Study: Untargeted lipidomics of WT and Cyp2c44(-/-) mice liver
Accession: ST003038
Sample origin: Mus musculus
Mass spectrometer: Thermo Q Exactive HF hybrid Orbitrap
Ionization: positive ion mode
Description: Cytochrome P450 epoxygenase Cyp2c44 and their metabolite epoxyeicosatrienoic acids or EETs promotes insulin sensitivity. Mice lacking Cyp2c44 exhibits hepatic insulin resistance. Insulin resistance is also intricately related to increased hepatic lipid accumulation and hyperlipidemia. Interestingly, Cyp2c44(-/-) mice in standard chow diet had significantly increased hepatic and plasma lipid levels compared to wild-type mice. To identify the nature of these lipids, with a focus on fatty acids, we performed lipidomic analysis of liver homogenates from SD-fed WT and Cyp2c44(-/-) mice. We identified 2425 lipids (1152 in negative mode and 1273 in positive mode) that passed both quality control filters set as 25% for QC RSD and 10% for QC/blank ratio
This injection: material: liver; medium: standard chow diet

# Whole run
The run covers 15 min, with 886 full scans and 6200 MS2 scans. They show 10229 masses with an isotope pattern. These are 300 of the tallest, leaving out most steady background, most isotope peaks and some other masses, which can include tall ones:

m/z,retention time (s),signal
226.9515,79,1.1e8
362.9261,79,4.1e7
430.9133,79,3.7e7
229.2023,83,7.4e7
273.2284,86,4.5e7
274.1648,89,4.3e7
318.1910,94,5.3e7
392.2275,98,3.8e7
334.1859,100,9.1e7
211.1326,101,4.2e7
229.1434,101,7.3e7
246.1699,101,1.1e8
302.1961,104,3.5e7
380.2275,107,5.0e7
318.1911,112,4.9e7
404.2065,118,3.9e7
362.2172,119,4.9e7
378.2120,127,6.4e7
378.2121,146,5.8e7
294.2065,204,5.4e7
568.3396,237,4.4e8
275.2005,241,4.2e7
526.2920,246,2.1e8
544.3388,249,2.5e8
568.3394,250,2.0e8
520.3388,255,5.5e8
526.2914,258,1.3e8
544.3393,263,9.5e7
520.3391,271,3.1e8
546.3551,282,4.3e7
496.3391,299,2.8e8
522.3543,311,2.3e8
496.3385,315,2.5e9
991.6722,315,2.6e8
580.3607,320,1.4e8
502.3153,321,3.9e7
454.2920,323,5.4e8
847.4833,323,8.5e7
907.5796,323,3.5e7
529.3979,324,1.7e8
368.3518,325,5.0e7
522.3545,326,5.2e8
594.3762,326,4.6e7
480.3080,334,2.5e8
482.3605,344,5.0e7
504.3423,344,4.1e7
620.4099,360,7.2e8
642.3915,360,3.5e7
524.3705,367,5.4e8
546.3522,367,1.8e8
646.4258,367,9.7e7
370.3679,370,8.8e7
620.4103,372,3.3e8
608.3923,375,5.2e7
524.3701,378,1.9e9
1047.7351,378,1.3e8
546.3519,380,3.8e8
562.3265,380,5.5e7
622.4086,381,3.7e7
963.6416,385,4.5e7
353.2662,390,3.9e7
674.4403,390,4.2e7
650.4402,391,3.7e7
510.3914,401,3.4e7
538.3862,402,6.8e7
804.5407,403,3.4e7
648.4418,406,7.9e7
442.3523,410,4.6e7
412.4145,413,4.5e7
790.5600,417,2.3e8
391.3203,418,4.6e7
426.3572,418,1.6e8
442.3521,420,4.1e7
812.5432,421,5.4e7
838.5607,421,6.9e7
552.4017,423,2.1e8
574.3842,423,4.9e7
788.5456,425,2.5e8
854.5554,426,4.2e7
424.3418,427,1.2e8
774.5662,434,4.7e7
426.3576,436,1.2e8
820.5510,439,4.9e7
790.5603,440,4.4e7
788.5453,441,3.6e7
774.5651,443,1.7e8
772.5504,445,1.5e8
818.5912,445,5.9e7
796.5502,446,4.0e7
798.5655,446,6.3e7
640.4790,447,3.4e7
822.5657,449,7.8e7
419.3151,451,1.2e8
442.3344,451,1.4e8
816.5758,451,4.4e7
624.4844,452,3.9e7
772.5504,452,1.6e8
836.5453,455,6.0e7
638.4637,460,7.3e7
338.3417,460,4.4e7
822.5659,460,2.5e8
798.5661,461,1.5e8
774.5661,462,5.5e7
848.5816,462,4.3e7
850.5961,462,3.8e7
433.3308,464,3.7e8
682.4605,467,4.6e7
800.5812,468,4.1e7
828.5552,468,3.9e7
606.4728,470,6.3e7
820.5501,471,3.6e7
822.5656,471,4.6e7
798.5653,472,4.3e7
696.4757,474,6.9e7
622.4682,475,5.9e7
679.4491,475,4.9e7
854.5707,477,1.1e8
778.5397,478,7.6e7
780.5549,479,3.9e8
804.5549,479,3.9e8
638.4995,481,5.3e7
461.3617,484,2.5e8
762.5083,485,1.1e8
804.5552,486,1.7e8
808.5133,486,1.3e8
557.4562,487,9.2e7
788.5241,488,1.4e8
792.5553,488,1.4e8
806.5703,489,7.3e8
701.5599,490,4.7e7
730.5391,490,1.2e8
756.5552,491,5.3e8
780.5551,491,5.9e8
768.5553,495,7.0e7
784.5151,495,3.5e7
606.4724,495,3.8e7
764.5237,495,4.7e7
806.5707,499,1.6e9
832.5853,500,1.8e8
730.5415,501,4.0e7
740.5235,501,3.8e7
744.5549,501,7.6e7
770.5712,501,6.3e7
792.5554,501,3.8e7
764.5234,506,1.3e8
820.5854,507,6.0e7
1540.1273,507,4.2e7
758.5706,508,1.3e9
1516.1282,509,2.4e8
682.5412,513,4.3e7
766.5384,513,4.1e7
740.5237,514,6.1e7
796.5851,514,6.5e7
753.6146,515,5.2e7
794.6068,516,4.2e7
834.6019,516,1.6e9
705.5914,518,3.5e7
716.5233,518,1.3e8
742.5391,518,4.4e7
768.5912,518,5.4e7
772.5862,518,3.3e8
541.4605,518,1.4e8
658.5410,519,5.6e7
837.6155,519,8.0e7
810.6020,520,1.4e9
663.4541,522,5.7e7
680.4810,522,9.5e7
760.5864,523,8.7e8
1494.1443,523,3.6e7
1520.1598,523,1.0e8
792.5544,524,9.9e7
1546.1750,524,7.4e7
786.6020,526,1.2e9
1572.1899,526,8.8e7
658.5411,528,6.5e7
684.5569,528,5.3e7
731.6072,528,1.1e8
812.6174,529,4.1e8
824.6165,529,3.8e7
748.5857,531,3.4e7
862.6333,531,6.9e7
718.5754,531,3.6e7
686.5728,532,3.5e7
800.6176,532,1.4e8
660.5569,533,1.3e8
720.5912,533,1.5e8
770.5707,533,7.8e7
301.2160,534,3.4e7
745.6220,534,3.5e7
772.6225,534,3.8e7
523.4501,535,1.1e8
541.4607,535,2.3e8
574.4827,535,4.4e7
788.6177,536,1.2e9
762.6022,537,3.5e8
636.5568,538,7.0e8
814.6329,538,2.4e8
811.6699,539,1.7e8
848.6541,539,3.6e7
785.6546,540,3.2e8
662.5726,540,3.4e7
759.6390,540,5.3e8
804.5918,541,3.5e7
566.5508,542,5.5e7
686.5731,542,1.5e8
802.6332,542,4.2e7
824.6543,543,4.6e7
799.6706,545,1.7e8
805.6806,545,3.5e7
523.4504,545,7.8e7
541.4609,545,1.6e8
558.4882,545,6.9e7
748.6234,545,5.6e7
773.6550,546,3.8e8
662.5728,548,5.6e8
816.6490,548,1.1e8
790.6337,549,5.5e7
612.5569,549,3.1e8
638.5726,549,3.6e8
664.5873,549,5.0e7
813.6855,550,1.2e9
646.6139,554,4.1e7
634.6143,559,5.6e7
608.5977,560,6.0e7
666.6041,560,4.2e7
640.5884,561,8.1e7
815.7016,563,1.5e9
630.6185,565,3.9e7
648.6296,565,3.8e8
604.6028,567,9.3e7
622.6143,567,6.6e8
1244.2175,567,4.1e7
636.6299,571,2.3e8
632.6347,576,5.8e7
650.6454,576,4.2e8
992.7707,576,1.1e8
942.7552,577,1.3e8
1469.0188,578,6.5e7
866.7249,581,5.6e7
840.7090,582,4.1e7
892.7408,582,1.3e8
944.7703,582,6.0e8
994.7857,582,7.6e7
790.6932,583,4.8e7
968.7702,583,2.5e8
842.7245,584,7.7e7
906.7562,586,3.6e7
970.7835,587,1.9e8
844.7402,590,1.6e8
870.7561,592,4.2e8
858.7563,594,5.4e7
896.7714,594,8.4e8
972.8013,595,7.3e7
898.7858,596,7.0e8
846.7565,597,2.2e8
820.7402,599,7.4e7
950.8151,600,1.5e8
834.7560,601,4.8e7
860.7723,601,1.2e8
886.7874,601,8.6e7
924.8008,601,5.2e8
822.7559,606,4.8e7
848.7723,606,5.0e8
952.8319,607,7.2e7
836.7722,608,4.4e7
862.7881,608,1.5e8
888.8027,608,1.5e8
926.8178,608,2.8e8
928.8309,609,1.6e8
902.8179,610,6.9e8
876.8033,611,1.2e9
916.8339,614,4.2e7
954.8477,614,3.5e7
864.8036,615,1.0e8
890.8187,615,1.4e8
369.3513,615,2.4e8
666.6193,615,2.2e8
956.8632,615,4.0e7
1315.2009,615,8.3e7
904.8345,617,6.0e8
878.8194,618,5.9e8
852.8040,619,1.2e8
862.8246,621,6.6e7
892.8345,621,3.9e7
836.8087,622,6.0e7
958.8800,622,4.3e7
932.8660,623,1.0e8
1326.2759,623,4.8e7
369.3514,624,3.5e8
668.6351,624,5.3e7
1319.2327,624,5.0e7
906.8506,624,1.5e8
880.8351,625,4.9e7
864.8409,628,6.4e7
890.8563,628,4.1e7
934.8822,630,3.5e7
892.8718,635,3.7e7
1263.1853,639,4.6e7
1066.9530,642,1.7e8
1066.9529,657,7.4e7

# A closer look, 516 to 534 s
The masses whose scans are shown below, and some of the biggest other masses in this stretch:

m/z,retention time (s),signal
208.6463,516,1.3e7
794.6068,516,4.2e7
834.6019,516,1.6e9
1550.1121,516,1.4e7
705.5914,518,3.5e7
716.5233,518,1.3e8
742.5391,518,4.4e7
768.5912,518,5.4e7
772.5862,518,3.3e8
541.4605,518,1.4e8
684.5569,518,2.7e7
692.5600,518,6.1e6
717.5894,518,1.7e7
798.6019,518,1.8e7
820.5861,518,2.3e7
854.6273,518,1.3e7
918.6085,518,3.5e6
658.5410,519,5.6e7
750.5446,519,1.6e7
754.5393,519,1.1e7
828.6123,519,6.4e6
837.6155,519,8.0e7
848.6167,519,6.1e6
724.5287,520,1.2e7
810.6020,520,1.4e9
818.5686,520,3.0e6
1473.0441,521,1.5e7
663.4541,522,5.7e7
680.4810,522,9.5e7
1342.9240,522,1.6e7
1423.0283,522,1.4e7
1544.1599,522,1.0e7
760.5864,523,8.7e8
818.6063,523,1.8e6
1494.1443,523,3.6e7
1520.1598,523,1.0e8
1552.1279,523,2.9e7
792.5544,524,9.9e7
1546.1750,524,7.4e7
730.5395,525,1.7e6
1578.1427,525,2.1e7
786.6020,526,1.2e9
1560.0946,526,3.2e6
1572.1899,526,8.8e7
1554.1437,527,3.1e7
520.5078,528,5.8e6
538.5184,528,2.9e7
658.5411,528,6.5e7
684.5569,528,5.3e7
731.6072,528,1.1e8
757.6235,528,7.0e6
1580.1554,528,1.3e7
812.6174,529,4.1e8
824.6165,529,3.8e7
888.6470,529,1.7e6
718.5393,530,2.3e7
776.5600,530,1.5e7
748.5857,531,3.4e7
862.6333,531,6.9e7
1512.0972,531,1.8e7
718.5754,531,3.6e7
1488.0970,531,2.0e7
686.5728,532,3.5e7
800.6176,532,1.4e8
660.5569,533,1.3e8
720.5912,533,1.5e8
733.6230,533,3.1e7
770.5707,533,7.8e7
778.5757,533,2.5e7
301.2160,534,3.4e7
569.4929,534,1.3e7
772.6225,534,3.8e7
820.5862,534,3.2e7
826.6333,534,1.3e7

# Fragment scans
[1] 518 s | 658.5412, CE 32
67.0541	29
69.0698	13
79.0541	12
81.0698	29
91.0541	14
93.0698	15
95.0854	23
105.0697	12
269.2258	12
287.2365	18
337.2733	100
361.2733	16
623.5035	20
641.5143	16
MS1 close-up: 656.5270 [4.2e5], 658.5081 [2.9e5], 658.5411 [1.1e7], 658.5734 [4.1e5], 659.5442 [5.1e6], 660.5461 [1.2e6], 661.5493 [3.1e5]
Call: diacylglycerol; DG 18:2_20:4; C41H68O5; [M+NH4]+. Double-bond positions are not determined.
Peak formulas, by exact mass:
  67.0541: C5H7+
  69.0698: C5H9+
  79.0541: C6H7+
  81.0698: C6H9+
  91.0541: C7H7+
  93.0698: C7H9+
  95.0854: C7H11+
  105.0697: C8H9+
  269.2258: C20H29+
  287.2365: C20H31O+
  337.2733: C21H37O3+
  361.2733: C23H37O3+
  623.5035: C41H67O4+
  641.5143: C41H69O5+

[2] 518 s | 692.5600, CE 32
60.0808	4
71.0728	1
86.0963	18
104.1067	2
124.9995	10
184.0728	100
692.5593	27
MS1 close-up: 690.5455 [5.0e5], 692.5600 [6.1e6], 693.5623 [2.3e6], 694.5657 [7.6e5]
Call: Level 3: PC O-30:0 | C38H78NO7P | [M+H]+.
Peak formulas, by exact mass:
  86.0963: C5H12N+
  124.9995: C2H6O4P+
  184.0728: C5H15NO4P+
  692.5593: precursor

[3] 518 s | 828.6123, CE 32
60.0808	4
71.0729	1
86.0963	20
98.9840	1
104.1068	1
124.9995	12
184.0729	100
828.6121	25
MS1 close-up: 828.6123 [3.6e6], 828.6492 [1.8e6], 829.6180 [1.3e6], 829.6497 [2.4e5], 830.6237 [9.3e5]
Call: Composition C46H87NO9P+; not identified further. Another ion of the same compound would help confirm this. Confidence 0.96.
Peak formulas, by exact mass:
  60.0808: C3H10N+
  86.0963: C5H12N+
  124.9995: C2H6O4P+
  184.0729: C5H15NO4P+
  828.6121: precursor

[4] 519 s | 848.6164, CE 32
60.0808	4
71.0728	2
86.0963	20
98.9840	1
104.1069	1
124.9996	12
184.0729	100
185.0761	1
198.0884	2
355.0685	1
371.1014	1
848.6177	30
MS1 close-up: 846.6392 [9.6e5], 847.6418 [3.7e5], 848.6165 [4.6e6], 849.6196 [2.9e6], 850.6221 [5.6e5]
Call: Composition C49H87NO8P+; not identified further. Confidence 0.99.
Peak formulas, by exact mass:
  60.0808: C3H10N+
  86.0963: C5H12N+
  124.9996: C2H6O4P+
  184.0729: C5H15NO4P+
  848.6177: precursor

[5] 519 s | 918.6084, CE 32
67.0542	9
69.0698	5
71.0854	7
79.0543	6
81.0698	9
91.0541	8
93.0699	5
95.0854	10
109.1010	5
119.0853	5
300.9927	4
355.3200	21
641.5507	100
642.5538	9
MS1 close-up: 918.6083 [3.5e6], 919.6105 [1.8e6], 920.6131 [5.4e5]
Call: Level 3: PI 39:4 | C48H85O13P | [M+NH4]+.
Peak formulas, by exact mass:
  67.0542: C5H7+
  69.0698: C5H9+
  71.0854: C5H11+
  79.0543: C6H7+
  81.0698: C6H9+
  91.0541: C7H7+
  93.0699: C7H9+
  95.0854: C7H11+
  109.1010: C8H13+
  119.0853: C9H11+
  355.3200: C22H43O3+
  641.5507: C42H73O4+

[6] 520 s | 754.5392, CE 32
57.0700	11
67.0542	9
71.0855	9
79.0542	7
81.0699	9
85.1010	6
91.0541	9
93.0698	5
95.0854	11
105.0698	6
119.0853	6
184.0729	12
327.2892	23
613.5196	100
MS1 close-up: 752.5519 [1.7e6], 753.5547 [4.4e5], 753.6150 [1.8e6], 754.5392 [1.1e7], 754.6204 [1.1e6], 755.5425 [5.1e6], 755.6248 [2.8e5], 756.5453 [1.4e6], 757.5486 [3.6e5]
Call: Composition C42H77NO8P+; not identified further. Confidence 1.00.
Peak formulas, by exact mass:
  57.0700: C4H9+
  67.0542: C5H7+
  71.0855: C5H11+
  79.0542: C6H7+
  81.0699: C6H9+
  85.1010: C6H13+
  91.0541: C7H7+
  93.0698: C7H9+
  95.0854: C7H11+
  105.0698: C8H9+
  119.0853: C9H11+
  184.0729: C5H15NO4P+
  327.2892: C20H39O3+
  613.5196: C40H69O4+

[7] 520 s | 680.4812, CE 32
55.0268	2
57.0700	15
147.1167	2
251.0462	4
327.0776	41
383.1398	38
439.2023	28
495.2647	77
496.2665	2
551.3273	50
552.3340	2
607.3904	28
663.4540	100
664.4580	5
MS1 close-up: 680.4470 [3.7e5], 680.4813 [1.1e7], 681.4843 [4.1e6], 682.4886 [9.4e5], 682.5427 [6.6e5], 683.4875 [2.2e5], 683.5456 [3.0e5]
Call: [M+NH4]+ of C42H63O4P: Tris(2,4-di-tert-butylphenyl)phosphate, CC(C)(C)c1ccc(OP(=O)(Oc2ccc(C(C)(C)C)cc2C(C)(C)C)Oc2ccc(C(C)(C)C)cc2C(C)(C)C)c(C(C)(C)C)c1, or an isomer much like it. Confidence 0.92. Class: Organic phosphoric acids and derivatives.
Peak formulas, by exact mass:
  57.0700: C4H9+
  327.0776: C18H16O4P+
  383.1398: C22H24O4P+
  439.2023: C26H32O4P+
  495.2647: C30H40O4P+
  551.3273: C34H48O4P+
  607.3904: C38H56O4P+
  663.4540: C42H64O4P+
Ranked candidates for C42H63O4P [M+NH4]+:
  Tris(2,4-di-tert-butylphenyl)phosphate, CC(C)(C)c1ccc(OP(=O)(Oc2ccc(C(C)(C)C)cc2C(C)(C)C)Oc2ccc(C(C)(C)C)cc2C(C)(C)C)c(C(C)(C)C)c1 42%
  something else 58%

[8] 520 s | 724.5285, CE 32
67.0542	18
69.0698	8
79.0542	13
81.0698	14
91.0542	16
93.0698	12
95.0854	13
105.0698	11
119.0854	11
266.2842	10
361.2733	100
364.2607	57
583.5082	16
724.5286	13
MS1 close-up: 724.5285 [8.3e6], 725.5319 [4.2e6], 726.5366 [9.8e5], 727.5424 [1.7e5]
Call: [M+H]+ of PE O-36:5, C41H74NO7P. Confidence 0.98.
Peak formulas, by exact mass:
  67.0542: C5H7+
  69.0698: C5H9+
  79.0542: C6H7+
  81.0698: C6H9+
  91.0542: C7H7+
  93.0698: C7H9+
  95.0854: C7H11+
  105.0698: C8H9+
  119.0854: C9H11+
  266.2842: C18H36N+
  361.2733: C23H37O3+
  583.5082: C39H67O3+
  724.5286: precursor

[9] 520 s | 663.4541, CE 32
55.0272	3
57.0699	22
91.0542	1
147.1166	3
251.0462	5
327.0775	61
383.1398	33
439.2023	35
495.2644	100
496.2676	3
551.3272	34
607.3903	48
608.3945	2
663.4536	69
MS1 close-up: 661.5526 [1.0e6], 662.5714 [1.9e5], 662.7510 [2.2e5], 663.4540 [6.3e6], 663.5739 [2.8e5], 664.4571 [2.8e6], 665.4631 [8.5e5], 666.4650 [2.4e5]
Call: Appears at about the same time as scan 7, and the two masses fit one molecule, C42H63O4P, as [M+NH4]+ there and [M+H]+ here. The ion is then C42H64O4P+.
Peak formulas, by exact mass:
  57.0699: C4H9+
  251.0462: C12H12O4P+
  327.0775: C18H16O4P+
  383.1398: C22H24O4P+
  439.2023: C26H32O4P+
  495.2644: C30H40O4P+
  551.3272: C34H48O4P+
  607.3903: C38H56O4P+
  663.4536: precursor

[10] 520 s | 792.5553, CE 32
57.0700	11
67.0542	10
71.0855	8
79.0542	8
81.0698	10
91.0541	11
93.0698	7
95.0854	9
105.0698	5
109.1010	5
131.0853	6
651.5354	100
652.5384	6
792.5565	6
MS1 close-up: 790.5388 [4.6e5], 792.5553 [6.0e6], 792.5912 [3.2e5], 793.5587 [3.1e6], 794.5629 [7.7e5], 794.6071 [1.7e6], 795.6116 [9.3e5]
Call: Lipid: PE 40:6 (C45H78NO8P, [M+H]+). Sum composition; the individual chains are not resolved.
Peak formulas, by exact mass:
  57.0700: C4H9+
  67.0542: C5H7+
  71.0855: C5H11+
  79.0542: C6H7+
  81.0698: C6H9+
  91.0541: C7H7+
  93.0698: C7H9+
  95.0854: C7H11+
  105.0698: C8H9+
  109.1010: C8H13+
  131.0853: C10H11+
  651.5354: C43H71O4+
  792.5565: precursor

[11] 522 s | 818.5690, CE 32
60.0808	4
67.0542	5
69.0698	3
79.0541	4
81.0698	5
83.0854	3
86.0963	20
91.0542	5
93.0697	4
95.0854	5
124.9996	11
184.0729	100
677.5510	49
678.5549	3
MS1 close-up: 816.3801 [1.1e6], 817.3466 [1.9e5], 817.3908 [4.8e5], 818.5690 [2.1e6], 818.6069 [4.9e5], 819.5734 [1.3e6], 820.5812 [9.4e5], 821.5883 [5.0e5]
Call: Composition C47H81NO8P+; not identified further. Confidence 0.96.
Peak formulas, by exact mass:
  60.0808: C3H10N+
  67.0542: C5H7+
  81.0698: C6H9+
  86.0963: C5H12N+
  91.0542: C7H7+
  95.0854: C7H11+
  124.9996: C2H6O4P+
  184.0729: C5H15NO4P+
  677.5510: C45H73O4+

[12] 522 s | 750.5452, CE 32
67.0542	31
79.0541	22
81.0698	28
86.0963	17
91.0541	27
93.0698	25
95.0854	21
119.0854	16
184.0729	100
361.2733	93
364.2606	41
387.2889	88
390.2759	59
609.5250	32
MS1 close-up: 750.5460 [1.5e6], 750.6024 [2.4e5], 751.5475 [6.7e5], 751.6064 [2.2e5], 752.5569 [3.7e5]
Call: Composition C43H77NO7P+; not identified further. Confidence 1.00.
Peak formulas, by exact mass:
  67.0542: C5H7+
  79.0541: C6H7+
  81.0698: C6H9+
  86.0963: C5H12N+
  91.0541: C7H7+
  93.0698: C7H9+
  95.0854: C7H11+
  119.0854: C9H11+
  184.0729: C5H15NO4P+
  361.2733: C23H37O3+
  387.2889: C25H39O3+
  609.5250: C41H69O3+

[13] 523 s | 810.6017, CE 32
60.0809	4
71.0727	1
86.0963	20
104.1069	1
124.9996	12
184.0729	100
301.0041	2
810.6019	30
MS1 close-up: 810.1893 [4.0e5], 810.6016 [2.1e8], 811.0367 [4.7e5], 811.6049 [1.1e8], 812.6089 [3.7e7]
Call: phosphatidylcholine; PC 38:4; C46H84NO8P; [M+H]+.
Peak formulas, by exact mass:
  60.0809: C3H10N+
  86.0963: C5H12N+
  124.9996: C2H6O4P+
  184.0729: C5H15NO4P+
  810.6019: precursor

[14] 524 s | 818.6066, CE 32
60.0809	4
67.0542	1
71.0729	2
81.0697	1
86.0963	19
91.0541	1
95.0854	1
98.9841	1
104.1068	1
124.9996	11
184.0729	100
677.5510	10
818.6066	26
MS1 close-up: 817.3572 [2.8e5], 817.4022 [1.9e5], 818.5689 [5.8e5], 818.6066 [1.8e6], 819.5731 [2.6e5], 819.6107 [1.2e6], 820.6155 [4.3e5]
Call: Lipid: PC O-40:7 (C48H84NO7P, [M+H]+).
Peak formulas, by exact mass:
  86.0963: C5H12N+
  124.9996: C2H6O4P+
  184.0729: C5H15NO4P+
  818.6066: precursor

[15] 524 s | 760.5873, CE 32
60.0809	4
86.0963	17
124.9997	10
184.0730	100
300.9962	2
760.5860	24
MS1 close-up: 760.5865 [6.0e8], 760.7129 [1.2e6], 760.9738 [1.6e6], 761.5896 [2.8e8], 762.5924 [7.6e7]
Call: phosphatidylcholine; PC 34:1; C42H82NO8P; [M+H]+.
Peak formulas, by exact mass:
  86.0963: C5H12N+
  124.9997: C2H6O4P+
  184.0730: C5H15NO4P+
  760.5860: precursor

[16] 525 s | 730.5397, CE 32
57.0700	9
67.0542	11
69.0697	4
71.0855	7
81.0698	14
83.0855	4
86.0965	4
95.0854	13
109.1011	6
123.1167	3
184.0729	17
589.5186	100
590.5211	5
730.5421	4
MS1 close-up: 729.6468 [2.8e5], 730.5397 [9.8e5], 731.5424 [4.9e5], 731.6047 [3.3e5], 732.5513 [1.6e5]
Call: Composition C40H77NO8P+; not identified further. Confidence 1.00. Class: Glycerophospholipids.
Peak formulas, by exact mass:
  57.0700: C4H9+
  67.0542: C5H7+
  71.0855: C5H11+
  81.0698: C6H9+
  83.0855: C6H11+
  95.0854: C7H11+
  109.1011: C8H13+
  184.0729: C5H15NO4P+
  589.5186: C38H69O4+
  730.5421: precursor

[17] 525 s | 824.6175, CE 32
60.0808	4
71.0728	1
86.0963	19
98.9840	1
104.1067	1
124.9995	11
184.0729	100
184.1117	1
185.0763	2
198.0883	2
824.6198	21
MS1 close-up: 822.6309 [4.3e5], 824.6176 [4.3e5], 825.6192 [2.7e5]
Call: Composition C47H87NO8P+; not identified further. Confidence 0.99. Class: Glycerophospholipids.
Peak formulas, by exact mass:
  86.0963: C5H12N+
  124.9995: C2H6O4P+
  184.0729: C5H15NO4P+
  824.6198: precursor

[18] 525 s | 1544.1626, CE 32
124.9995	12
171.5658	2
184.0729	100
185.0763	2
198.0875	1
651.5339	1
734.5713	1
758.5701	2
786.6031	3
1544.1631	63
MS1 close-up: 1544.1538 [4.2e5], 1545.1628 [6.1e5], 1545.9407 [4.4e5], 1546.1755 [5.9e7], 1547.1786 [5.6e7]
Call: Ion formula probably C86H165N2O16P2+.
Peak formulas, by exact mass:
  124.9995: C2H6O4P+
  184.0729: C5H15NO4P+
  1544.1631: precursor

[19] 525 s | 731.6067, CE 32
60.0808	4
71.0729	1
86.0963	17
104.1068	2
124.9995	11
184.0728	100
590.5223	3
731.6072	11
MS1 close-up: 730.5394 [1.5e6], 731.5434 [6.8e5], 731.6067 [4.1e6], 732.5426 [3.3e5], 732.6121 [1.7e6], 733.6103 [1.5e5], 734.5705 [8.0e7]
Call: SM 36:1;O2, C41H83N2O6P, [M+H]+; sphingomyelin by its class-specific fragments. Only the total of carbons and double bonds is known.
Peak formulas, by exact mass:
  86.0963: C5H12N+
  124.9995: C2H6O4P+
  184.0728: C5H15NO4P+
  731.6072: precursor

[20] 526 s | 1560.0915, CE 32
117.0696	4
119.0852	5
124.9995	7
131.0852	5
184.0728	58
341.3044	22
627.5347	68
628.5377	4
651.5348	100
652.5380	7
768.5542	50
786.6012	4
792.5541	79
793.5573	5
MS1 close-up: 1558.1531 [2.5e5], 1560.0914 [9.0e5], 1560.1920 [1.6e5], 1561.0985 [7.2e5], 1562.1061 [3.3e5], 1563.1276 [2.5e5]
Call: Ion formula probably C88H157N2O16P2+. Another ion of the same compound would help confirm this. Some main peaks are unassigned, so the spectrum may be mixed.

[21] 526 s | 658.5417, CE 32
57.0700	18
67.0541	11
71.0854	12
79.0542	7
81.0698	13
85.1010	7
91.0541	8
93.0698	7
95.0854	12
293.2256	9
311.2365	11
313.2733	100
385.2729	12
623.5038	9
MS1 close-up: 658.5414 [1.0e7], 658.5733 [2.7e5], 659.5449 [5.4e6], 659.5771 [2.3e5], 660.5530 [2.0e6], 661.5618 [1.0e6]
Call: Level 3: DG 16:0_22:6 | C41H68O5 | [M+NH4]+.
Peak formulas, by exact mass:
  57.0700: C4H9+
  67.0541: C5H7+
  71.0854: C5H11+
  79.0542: C6H7+
  81.0698: C6H9+
  85.1010: C6H13+
  91.0541: C7H7+
  93.0698: C7H9+
  95.0854: C7H11+
  293.2256: C22H29+
  311.2365: C22H31O+
  313.2733: C19H37O3+
  385.2729: C25H37O3+
  623.5038: C41H67O4+

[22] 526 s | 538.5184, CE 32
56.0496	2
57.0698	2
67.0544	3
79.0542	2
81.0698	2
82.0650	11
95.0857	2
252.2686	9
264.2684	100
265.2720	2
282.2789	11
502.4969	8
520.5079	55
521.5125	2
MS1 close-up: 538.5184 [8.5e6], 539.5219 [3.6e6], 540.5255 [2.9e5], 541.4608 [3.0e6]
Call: Level 3: Cer 18:1;O2/16:0 | C34H67NO3 | [M+H]+. Double-bond positions are not determined.
Peak formulas, by exact mass:
  82.0650: C5H8N+
  252.2686: C17H34N+
  264.2684: C18H34N+
  282.2789: C18H36NO+
  502.4969: C34H64NO+
  520.5079: C34H66NO2+

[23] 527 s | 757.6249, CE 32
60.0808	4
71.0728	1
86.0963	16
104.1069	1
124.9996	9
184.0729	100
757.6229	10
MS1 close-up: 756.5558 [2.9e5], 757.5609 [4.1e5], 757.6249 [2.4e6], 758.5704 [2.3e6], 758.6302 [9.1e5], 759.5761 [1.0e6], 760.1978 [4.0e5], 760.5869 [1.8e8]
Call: Lipid: SM 38:2;O2 (C43H85N2O6P, [M+H]+). Only the total of carbons and double bonds is known.
Peak formulas, by exact mass:
  86.0963: C5H12N+
  124.9996: C2H6O4P+
  184.0729: C5H15NO4P+
  757.6229: precursor

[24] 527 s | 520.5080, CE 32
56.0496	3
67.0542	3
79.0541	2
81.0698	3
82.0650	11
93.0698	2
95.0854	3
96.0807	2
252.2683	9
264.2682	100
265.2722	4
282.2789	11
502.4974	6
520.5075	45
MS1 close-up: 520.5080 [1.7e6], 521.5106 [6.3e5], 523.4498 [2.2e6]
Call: Comes out with scan 22, and together they fit one molecule, C34H67NO3, as [M+H]+ there and [M+H-H2O]+ here. The ion is then C34H66NO2+.
Peak formulas, by exact mass:
  82.0650: C5H8N+
  252.2683: C17H34N+
  264.2682: C18H34N+
  282.2789: C18H36NO+
  502.4974: C34H64NO+
  520.5075: precursor

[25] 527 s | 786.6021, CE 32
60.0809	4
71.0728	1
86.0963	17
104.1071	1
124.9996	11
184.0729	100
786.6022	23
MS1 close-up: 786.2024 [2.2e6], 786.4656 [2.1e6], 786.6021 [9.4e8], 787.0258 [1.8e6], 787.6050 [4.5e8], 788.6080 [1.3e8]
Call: phosphatidylcholine; PC 36:2; C44H84NO8P; [M+H]+. Only the total of carbons and double bonds is known.
Peak formulas, by exact mass:
  86.0963: C5H12N+
  124.9996: C2H6O4P+
  184.0729: C5H15NO4P+
  786.6022: precursor

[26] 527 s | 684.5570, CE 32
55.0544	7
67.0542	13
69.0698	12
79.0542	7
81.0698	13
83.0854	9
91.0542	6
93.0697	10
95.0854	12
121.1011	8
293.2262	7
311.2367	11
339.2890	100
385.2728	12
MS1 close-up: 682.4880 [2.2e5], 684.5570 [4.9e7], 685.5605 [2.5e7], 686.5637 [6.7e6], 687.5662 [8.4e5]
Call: Lipid: DG 18:1_22:6 (C43H70O5, [M+NH4]+). Double-bond positions are not determined.
Peak formulas, by exact mass:
  55.0544: C4H7+
  67.0542: C5H7+
  69.0698: C5H9+
  79.0542: C6H7+
  81.0698: C6H9+
  83.0854: C6H11+
  91.0542: C7H7+
  93.0697: C7H9+
  95.0854: C7H11+
  293.2262: C22H29+
  311.2367: C22H31O+
  339.2890: C21H39O3+
  385.2728: C25H37O3+

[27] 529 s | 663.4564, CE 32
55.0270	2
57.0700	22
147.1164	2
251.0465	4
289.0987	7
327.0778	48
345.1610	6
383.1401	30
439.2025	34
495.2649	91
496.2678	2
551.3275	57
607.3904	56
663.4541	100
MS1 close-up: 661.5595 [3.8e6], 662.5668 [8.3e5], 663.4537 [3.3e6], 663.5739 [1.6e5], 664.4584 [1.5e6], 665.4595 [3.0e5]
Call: Comes out with scan 7, and together they fit one molecule, C42H63O4P, as [M+NH4]+ there and [M+H]+ here. C42H63O4P, [M+H]+: Tris(2,4-di-tert-butylphenyl)phosphate or an isomer (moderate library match). CC(C)(C)c1ccc(OP(=O)(Oc2ccc(C(C)(C)C)cc2C(C)(C)C)Oc2ccc(C(C)(C)C)cc2C(C)(C)C)c(C(C)(C)C)c1.
Peak formulas, by exact mass:
  383.1401: C22H24O4P+
  439.2025: C26H32O4P+
  495.2649: C30H40O4P+
  551.3275: C34H48O4P+
  607.3904: C38H56O4P+
  663.4541: precursor

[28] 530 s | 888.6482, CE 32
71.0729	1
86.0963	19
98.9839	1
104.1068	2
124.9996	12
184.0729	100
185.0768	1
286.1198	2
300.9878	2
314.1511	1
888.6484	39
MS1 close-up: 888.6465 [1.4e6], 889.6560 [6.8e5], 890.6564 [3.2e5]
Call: Lipid: PC 44:7 (C52H90NO8P, [M+H]+).
Peak formulas, by exact mass:
  86.0963: C5H12N+
  124.9996: C2H6O4P+
  184.0729: C5H15NO4P+
  888.6484: precursor

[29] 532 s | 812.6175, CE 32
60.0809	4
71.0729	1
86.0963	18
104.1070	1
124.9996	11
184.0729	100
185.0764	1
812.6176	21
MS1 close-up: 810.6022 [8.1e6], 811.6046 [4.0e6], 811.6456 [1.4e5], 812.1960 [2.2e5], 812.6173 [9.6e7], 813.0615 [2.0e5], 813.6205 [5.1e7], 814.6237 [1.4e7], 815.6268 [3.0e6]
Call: Lipid: PC 38:3 (C46H86NO8P, [M+H]+). Only the total of carbons and double bonds is known.
Peak formulas, by exact mass:
  60.0809: C3H10N+
  86.0963: C5H12N+
  124.9996: C2H6O4P+
  184.0729: C5H15NO4P+
  812.6176: precursor

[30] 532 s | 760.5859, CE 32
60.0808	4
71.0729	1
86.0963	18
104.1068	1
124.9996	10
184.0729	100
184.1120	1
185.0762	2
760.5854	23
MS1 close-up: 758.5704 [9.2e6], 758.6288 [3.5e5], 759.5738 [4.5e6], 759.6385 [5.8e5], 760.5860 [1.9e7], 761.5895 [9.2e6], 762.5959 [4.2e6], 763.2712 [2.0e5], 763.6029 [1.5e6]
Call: phosphatidylcholine; PC 34:1; C42H82NO8P; [M+H]+.
Peak formulas, by exact mass:
  60.0808: C3H10N+
  86.0963: C5H12N+
  124.9996: C2H6O4P+
  184.0729: C5H15NO4P+
  760.5854: precursor

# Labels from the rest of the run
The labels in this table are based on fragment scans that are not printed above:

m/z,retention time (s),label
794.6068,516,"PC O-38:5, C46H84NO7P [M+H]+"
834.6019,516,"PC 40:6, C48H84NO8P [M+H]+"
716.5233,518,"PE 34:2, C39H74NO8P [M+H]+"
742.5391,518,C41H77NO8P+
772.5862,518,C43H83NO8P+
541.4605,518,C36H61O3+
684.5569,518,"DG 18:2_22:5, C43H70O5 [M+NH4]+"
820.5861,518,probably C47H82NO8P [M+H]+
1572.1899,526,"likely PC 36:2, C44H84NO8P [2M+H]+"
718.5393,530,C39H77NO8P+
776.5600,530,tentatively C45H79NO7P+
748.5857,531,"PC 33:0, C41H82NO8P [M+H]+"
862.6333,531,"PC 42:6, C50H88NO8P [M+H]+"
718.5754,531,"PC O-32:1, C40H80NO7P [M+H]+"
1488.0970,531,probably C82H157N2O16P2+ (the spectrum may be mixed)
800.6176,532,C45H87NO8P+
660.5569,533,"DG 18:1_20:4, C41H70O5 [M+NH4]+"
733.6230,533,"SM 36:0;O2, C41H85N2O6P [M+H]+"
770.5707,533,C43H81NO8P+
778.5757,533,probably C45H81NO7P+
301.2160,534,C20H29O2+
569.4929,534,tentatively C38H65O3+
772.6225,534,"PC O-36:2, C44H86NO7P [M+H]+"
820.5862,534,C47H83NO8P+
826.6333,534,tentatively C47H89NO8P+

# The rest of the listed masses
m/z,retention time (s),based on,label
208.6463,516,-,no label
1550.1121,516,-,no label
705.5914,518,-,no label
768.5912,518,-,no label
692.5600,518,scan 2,"PC O-30:0, C38H78NO7P [M+H]+"
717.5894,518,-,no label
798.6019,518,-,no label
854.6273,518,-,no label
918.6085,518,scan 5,"PI 39:4, C48H85O13P [M+NH4]+"
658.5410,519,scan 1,"DG 18:2_20:4, C41H68O5 [M+NH4]+"
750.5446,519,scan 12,C43H77NO7P+
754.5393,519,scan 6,C42H77NO8P+
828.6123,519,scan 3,probably C46H87NO9P+
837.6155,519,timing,probably [M+NH4]+ of the molecule that gives 820.5861 (C47H82NO8P)
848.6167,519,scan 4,C49H87NO8P+
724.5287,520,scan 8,"PE O-36:5, C41H74NO7P [M+H]+"
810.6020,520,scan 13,"PC 38:4, C46H84NO8P [M+H]+"
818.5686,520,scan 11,C47H81NO8P+
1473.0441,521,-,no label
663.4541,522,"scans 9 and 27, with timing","probably [M+H]+ of the molecule that gives 680.4810 (Tris(2,4-di-tert-butylphenyl)phosphate or an isomer), usually a lab contaminant"
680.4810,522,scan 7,"Tris(2,4-di-tert-butylphenyl)phosphate or an isomer, C42H63O4P [M+NH4]+, usually a lab contaminant"
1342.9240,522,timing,"probably [2M+NH4]+ of the molecule that gives 680.4810 (Tris(2,4-di-tert-butylphenyl)phosphate or an isomer), usually a lab contaminant"
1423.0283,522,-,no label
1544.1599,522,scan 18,tentatively C86H165N2O16P2+
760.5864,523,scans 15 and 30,"PC 34:1, C42H82NO8P [M+H]+"
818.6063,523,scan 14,"PC O-40:7, C48H84NO7P [M+H]+"
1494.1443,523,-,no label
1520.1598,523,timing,probably [2M+H]+ of the molecule that gives 760.5864 (PC 34:1)
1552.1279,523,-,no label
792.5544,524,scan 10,"PE 40:6, C45H78NO8P [M+H]+"
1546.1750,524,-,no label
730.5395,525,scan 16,C40H77NO8P+
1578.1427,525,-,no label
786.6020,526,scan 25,"PC 36:2, C44H84NO8P [M+H]+"
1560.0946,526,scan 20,tentatively C88H157N2O16P2+ (the spectrum may be mixed)
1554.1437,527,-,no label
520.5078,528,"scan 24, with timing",probably [M+H-H2O]+ of the molecule that gives 538.5184 (Cer 18:1;O2/16:0)
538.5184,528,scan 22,"Cer 18:1;O2/16:0, C34H67NO3 [M+H]+"
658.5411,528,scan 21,"DG 16:0_22:6, C41H68O5 [M+NH4]+"
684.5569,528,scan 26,"DG 18:1_22:6, C43H70O5 [M+NH4]+"
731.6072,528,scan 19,"SM 36:1;O2, C41H83N2O6P [M+H]+"
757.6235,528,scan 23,"SM 38:2;O2, C43H85N2O6P [M+H]+"
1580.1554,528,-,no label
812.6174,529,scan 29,"PC 38:3, C46H86NO8P [M+H]+"
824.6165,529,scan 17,C47H87NO8P+
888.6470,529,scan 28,"PC 44:7, C52H90NO8P [M+H]+"
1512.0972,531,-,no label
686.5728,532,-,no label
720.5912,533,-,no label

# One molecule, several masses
- At 518 s, 2 masses probably come from one molecule, C47H82NO8P: 820.5861 [M+H]+ and 837.6155 [M+NH4]+.
- At 522 s, 3 masses probably come from one molecule, Tris(2,4-di-tert-butylphenyl)phosphate or an isomer (C42H63O4P), usually a lab contaminant: 680.4810 [M+NH4]+, 663.4541 [M+H]+ and 1342.9240 [2M+NH4]+.
- At 523 s, 2 masses probably come from one molecule, PC 34:1 (C42H82NO8P): 760.5864 [M+H]+ and 1520.1598 [2M+H]+.
- At 528 s, 2 masses probably come from one molecule, Cer 18:1;O2/16:0 (C34H67NO3): 538.5184 [M+H]+ and 520.5078 [M+H-H2O]+.